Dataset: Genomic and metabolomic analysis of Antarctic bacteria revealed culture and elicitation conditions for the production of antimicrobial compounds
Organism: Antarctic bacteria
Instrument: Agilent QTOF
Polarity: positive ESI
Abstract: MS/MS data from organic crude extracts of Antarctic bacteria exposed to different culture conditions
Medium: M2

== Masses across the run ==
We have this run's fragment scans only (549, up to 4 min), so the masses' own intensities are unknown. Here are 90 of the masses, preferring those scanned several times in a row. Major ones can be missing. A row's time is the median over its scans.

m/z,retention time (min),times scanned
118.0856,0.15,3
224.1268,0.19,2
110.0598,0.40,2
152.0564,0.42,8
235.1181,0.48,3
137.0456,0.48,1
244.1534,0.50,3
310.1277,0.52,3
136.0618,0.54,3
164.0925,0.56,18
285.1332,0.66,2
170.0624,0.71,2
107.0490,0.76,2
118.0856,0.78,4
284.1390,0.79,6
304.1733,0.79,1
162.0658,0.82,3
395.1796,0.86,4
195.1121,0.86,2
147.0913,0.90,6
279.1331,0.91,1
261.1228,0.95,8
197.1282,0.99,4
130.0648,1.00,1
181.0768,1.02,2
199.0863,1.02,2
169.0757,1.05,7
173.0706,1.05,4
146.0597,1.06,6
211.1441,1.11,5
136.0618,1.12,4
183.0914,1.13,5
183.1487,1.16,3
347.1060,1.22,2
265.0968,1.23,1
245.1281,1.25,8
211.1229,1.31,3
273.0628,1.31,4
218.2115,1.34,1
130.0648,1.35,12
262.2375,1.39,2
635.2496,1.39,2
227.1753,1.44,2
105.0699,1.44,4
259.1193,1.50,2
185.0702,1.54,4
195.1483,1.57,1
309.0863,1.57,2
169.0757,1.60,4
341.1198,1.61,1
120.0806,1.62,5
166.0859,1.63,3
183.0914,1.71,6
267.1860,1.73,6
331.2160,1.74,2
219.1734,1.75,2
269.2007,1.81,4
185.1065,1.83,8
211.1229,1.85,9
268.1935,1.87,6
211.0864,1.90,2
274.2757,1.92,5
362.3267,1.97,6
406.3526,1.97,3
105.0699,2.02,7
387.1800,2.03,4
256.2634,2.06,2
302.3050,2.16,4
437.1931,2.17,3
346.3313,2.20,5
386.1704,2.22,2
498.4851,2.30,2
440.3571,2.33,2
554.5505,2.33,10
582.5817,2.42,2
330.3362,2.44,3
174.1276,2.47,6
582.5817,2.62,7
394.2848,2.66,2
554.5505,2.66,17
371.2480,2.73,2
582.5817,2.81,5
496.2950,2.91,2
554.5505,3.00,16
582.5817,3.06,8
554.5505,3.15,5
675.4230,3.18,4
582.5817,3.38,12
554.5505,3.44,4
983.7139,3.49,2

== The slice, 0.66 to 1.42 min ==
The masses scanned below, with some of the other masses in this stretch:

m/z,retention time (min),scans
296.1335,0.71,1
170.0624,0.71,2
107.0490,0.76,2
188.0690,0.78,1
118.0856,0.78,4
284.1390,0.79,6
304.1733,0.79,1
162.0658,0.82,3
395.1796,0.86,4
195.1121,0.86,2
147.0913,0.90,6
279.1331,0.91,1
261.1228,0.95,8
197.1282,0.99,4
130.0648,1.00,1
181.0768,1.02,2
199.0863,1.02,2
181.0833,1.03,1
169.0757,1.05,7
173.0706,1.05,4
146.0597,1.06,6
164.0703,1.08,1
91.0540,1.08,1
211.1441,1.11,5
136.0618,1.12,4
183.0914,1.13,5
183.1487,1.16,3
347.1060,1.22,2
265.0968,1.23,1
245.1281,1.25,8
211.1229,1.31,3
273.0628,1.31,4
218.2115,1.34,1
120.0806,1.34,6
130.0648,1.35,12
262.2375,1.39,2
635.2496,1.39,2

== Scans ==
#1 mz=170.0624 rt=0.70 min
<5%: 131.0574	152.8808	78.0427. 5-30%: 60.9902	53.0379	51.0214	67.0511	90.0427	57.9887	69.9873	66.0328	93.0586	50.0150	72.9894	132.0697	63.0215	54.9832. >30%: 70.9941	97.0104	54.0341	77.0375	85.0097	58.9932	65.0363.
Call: C8H12NOS+; most likely C8H11NOS as [M+H]+. No structure assigned.
Peak formulas, by exact mass: 51.0214 = C4H3+ (loss of C4H9NOS); 53.0379 = C4H5+ (loss of C4H7NOS); 54.0341 = C3H4N+ (loss of C5H8OS); 58.9932 = C2H3S+ (loss of C6H9NO); 63.0215 = C5H3+ (loss of C3H9NOS); 66.0328 = C4H4N+ (loss of C4H8OS); 70.9941 = C3H3S+ (loss of C5H9NO); 77.0375 = C6H5+ (loss of C2H7NOS); 85.0097 = C4H5S+ (loss of C4H7NO); 97.0104 = C5H5S+ (loss of C3H7NO)

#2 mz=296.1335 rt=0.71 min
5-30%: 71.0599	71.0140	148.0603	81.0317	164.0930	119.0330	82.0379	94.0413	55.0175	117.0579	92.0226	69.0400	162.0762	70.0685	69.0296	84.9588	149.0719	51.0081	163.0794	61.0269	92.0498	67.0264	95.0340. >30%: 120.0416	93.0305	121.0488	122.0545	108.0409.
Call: Likely N6,N6-Dimethyladenosine, CN(C)c1ncnc2c1ncn2C1OC(CO)C(O)C1O (C12H17N5O4, [M+H]+).
Peak formulas, by exact mass: 55.0175 = C3H3O+; 71.0140 = C3H3O2+; 71.0599 = C3H7N2+; 92.0226 = C4H2N3+; 92.0498 = C6H6N+; 119.0330 = C4H7O4+ (loss of C8H11N5); 121.0488 = C4H9O4+ (loss of C8H9N5); 149.0719 = C8H9N2O+ (loss of C4H9N3O3); 164.0930 = C7H10N5+ (*n1cnc2c(N(C)C)ncnc21)
Ranked candidates for C12H17N5O4 [M+H]+: N6,N6-Dimethyladenosine, CN(C)c1ncnc2c1ncn2C1OC(CO)C(O)C1O: 74%; none of these: 26%

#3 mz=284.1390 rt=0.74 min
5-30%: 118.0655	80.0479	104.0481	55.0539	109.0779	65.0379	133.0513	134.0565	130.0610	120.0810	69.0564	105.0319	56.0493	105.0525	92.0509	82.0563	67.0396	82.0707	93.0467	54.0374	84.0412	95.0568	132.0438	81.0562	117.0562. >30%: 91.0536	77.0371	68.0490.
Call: C16H18N3O2+; most likely C16H17N3O2 as [M+H]+. No structure assigned.
Peak formulas, by exact mass: 55.0539 = C4H7+; 56.0493 = C3H6N+; 65.0379 = C5H5+; 68.0490 = C4H6N+; 77.0371 = C6H5+; 80.0479 = C5H6N+; 91.0536 = C7H7+ (loss of C9H11N3O2); 104.0481 = C7H6N+ (loss of C9H12N2O2); 118.0655 = C8H8N+ (loss of C8H10N2O2); 120.0810 = C8H10N+ (loss of C8H8N2O2); 130.0610 = C4H8N3O2+ (loss of C12H10); 132.0438 = C8H6NO+ (loss of C8H12N2O)

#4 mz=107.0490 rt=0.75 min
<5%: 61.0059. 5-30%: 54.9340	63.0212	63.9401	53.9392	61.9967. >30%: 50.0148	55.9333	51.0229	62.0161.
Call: Ion formula C7H7O+; adduct and structure open.
Peak formulas, by exact mass: 51.0229 = C4H3+ (loss of C3H4O); 63.0212 = C5H3+ (loss of C2H4O)

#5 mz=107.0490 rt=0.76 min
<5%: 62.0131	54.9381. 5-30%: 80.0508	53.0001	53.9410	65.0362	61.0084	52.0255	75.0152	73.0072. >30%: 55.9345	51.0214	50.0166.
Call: Ion formula C7H7O+; adduct and structure open. A better scan would help confirm this. Much of the strong signal is not assigned to this ion.

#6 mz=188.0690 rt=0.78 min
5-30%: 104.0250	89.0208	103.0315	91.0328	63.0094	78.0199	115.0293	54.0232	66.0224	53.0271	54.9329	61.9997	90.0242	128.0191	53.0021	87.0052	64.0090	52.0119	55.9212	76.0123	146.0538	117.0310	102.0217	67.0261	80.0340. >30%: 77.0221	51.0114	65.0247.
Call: Ion formula C11H10NO2+; adduct and structure open. A better scan would help confirm this. Much of the strong signal is not assigned to this ion.

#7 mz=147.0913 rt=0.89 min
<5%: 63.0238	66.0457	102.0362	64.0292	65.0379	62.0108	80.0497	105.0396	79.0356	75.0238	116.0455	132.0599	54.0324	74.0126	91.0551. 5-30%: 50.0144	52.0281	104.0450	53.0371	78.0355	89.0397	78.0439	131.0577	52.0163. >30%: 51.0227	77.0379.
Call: Ion formula C9H11N2+; adduct and structure open.
Peak formulas, by exact mass: 51.0227 = C4H3+ (loss of C5H8N2); 53.0371 = C4H5+ (loss of C5H6N2); 63.0238 = C5H3+ (loss of C4H8N2); 65.0379 = C5H5+ (loss of C4H6N2); 77.0379 = C6H5+ (loss of C3H6N2); 89.0397 = C7H5+ (loss of C2H6N2)

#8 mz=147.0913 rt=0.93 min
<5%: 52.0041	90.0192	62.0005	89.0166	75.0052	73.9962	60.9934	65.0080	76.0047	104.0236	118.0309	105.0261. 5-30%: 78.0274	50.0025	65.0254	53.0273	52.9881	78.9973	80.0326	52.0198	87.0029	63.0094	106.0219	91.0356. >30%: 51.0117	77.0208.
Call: Ion formula C9H11N2+; adduct and structure open. This ion alone may not settle the call.
Peak formulas, by exact mass: 50.0025 = C3N+ (loss of C6H11N)

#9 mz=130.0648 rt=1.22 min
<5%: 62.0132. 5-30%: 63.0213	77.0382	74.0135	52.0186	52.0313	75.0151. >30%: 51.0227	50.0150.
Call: Putatively Quinoline (C9H7N, [M+H]+): c1ccc2ncccc2c1. Compound class: Quinolines and derivatives.
Peak formulas, by exact mass: 51.0227 = C4H3+ (loss of C5H5N); 63.0213 = C5H3+ (loss of C4H5N); 77.0382 = C6H5+ phenyl

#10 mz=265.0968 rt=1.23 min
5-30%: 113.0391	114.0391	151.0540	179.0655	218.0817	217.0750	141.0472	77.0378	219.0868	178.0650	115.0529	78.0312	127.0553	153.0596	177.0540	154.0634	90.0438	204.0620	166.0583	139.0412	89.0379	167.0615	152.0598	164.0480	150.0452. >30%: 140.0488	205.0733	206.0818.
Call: C16H13N2O2+; most likely C16H12N2O2 as [M+H]+. No structure assigned.
Peak formulas, by exact mass: 77.0378 = C6H5+ (loss of C10H8N2O2); 89.0379 = C7H5+ (loss of C9H8N2O2); 113.0391 = C9H5+ (loss of C7H8N2O2); 115.0529 = C9H7+ (loss of C7H6N2O2); 127.0553 = C10H7+ (loss of C6H6N2O2); 140.0488 = C10H6N+ (loss of C6H7NO2); 151.0540 = C12H7+ (loss of C4H6N2O2); 154.0634 = C11H8N+ (loss of C5H5NO2); 167.0615 = C11H7N2+ (loss of C5H6O2); 178.0650 = C13H8N+ (loss of C3H5NO2); 205.0733 = C14H9N2+ (loss of C2H4O2); 217.0750 = C15H9N2+ (loss of CH4O2)
Ranked candidates for C16H12N2O2 [M+H]+: Perlolyrine, OCc1ccc(-c2nccc3c2[nH]c2ccccc23)o1: 22%; 2-(1H-indolizino[8,7-b]indol-2-yl)acetic acid, O=C(O)CC1=Cn2ccc3c4ccccc4nc-3c2C1: 7%; [2-(9H-pyrido[3,4-b]indol-1-yl)furan-3-yl]methanol, OCc1ccoc1-c1nccc2c1[nH]c1ccccc12: 3%; none of these: 68%

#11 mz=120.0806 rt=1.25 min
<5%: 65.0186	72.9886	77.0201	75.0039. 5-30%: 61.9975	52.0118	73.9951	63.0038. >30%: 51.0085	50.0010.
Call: Ion formula C8H10N+; adduct and structure open.
Peak formulas, by exact mass: 50.0010 = C3N+ (loss of C5H10)

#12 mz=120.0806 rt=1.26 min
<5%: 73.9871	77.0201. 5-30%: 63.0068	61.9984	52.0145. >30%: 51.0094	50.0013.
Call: Ion formula C8H10N+; adduct and structure open.
Peak formulas, by exact mass: 50.0013 = C3N+ (loss of C5H10)

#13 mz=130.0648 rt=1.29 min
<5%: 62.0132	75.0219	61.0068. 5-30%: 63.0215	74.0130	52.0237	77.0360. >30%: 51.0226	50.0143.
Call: Quinoline, C9H7N, [M+H]+, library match (level 2). SMILES c1ccc2ncccc2c1. (Quinolines and derivatives).
Peak formulas, by exact mass: 51.0226 = C4H3+ (loss of C5H5N); 63.0215 = C5H3+ (loss of C4H5N)

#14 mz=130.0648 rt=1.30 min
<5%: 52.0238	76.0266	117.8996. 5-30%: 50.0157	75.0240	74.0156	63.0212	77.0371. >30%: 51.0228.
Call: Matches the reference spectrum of Quinoline. Formula C9H7N, ion [M+H]+, structure c1ccc2ncccc2c1. Belongs to Organoheterocyclic compounds > Quinolines and derivatives.
Peak formulas, by exact mass: 51.0228 = C4H3+ (loss of C5H5N); 63.0212 = C5H3+ (loss of C4H5N); 77.0371 = C6H5+ phenyl

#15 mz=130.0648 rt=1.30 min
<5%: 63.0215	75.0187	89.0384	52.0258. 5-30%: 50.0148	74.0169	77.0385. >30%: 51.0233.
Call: [M+H]+ of Quinoline (C9H7N); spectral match. c1ccc2ncccc2c1. (Organoheterocyclic compounds / Quinolines and derivatives).
Peak formulas, by exact mass: 51.0233 = C4H3+ (loss of C5H5N); 63.0215 = C5H3+ (loss of C4H5N); 77.0385 = C6H5+ phenyl

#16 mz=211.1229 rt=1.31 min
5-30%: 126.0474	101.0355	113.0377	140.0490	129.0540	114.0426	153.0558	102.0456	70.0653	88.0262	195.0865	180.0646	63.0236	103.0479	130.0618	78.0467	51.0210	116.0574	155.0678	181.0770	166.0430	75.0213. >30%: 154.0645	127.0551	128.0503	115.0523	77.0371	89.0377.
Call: C14H15N2+; most likely C14H14N2 as [M+H]+. No structure assigned.
Peak formulas, by exact mass: 63.0236 = C5H3+ (loss of C9H12N2); 70.0653 = C4H8N+ (loss of C10H7N); 77.0371 = C6H5+ (loss of C8H10N2); 89.0377 = C7H5+ (loss of C7H10N2); 113.0377 = C9H5+ (loss of C5H10N2); 115.0523 = C9H7+ (loss of C5H8N2); 127.0551 = C10H7+ (loss of C4H8N2); 128.0503 = C9H6N+ (loss of C5H9N); 140.0490 = C10H6N+ (loss of C4H9N); 154.0645 = C11H8N+ (loss of C3H7N); 181.0770 = C12H9N2+ (loss of C2H6)
Ranked candidates for C14H14N2 [M+H]+: 1-propyl-9H-pyrido[3,4-b]indole, CCCc1nccc2c1[nH]c1ccccc12: 41%; none of these: 59%

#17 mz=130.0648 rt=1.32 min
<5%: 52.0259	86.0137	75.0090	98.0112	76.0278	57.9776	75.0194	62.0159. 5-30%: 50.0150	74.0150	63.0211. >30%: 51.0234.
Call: C9H7N, seen as [M+H]+. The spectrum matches Quinoline, c1ccc2ncccc2c1 (MSI level 2). Belongs to Quinolines and derivatives.
Peak formulas, by exact mass: 51.0234 = C4H3+ (loss of C5H5N); 63.0211 = C5H3+ (loss of C4H5N)

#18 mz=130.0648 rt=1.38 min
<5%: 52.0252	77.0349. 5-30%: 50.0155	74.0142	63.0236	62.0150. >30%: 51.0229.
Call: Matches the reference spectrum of Quinoline. Formula C9H7N, ion [M+H]+, structure c1ccc2ncccc2c1. Class: Organoheterocyclic compounds / Quinolines and derivatives.
Peak formulas, by exact mass: 51.0229 = C4H3+ (loss of C5H5N); 63.0236 = C5H3+ (loss of C4H5N)

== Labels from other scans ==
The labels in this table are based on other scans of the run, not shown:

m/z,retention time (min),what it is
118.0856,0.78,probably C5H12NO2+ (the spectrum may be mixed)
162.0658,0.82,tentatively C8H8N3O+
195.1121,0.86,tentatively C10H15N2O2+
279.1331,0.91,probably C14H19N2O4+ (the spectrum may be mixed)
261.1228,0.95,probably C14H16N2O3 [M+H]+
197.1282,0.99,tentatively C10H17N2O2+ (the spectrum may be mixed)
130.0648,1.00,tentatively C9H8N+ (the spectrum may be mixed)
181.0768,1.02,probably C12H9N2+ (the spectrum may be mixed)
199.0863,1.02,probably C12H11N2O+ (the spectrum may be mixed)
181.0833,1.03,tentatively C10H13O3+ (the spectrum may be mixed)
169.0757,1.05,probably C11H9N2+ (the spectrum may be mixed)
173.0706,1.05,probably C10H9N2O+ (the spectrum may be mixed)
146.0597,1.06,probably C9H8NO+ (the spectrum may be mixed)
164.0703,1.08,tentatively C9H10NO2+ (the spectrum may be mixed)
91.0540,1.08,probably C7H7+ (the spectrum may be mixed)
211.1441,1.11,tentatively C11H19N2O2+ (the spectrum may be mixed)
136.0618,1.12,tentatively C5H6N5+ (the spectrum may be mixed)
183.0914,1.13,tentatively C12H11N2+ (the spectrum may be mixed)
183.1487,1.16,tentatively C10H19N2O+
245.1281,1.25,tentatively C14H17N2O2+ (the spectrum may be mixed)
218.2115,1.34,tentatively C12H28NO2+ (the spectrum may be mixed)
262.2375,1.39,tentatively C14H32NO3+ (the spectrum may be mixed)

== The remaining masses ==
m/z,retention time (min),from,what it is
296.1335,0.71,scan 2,"likely N6,N6-Dimethyladenosine, C12H17N5O4 [M+H]+"
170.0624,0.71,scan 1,probably C8H11NOS [M+H]+
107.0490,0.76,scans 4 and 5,C7H7O+
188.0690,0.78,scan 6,probably C11H10NO2+ (the spectrum may be mixed)
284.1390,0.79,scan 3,probably C16H17N3O2 [M+H]+
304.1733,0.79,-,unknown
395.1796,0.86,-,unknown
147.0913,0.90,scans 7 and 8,C9H11N2+
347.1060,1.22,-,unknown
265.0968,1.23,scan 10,probably C16H12N2O2 [M+H]+
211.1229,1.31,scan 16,probably C14H14N2 [M+H]+
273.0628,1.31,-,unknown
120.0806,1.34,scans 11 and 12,C8H10N+
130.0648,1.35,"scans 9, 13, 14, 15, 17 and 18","putatively Quinoline, C9H7N [M+H]+"
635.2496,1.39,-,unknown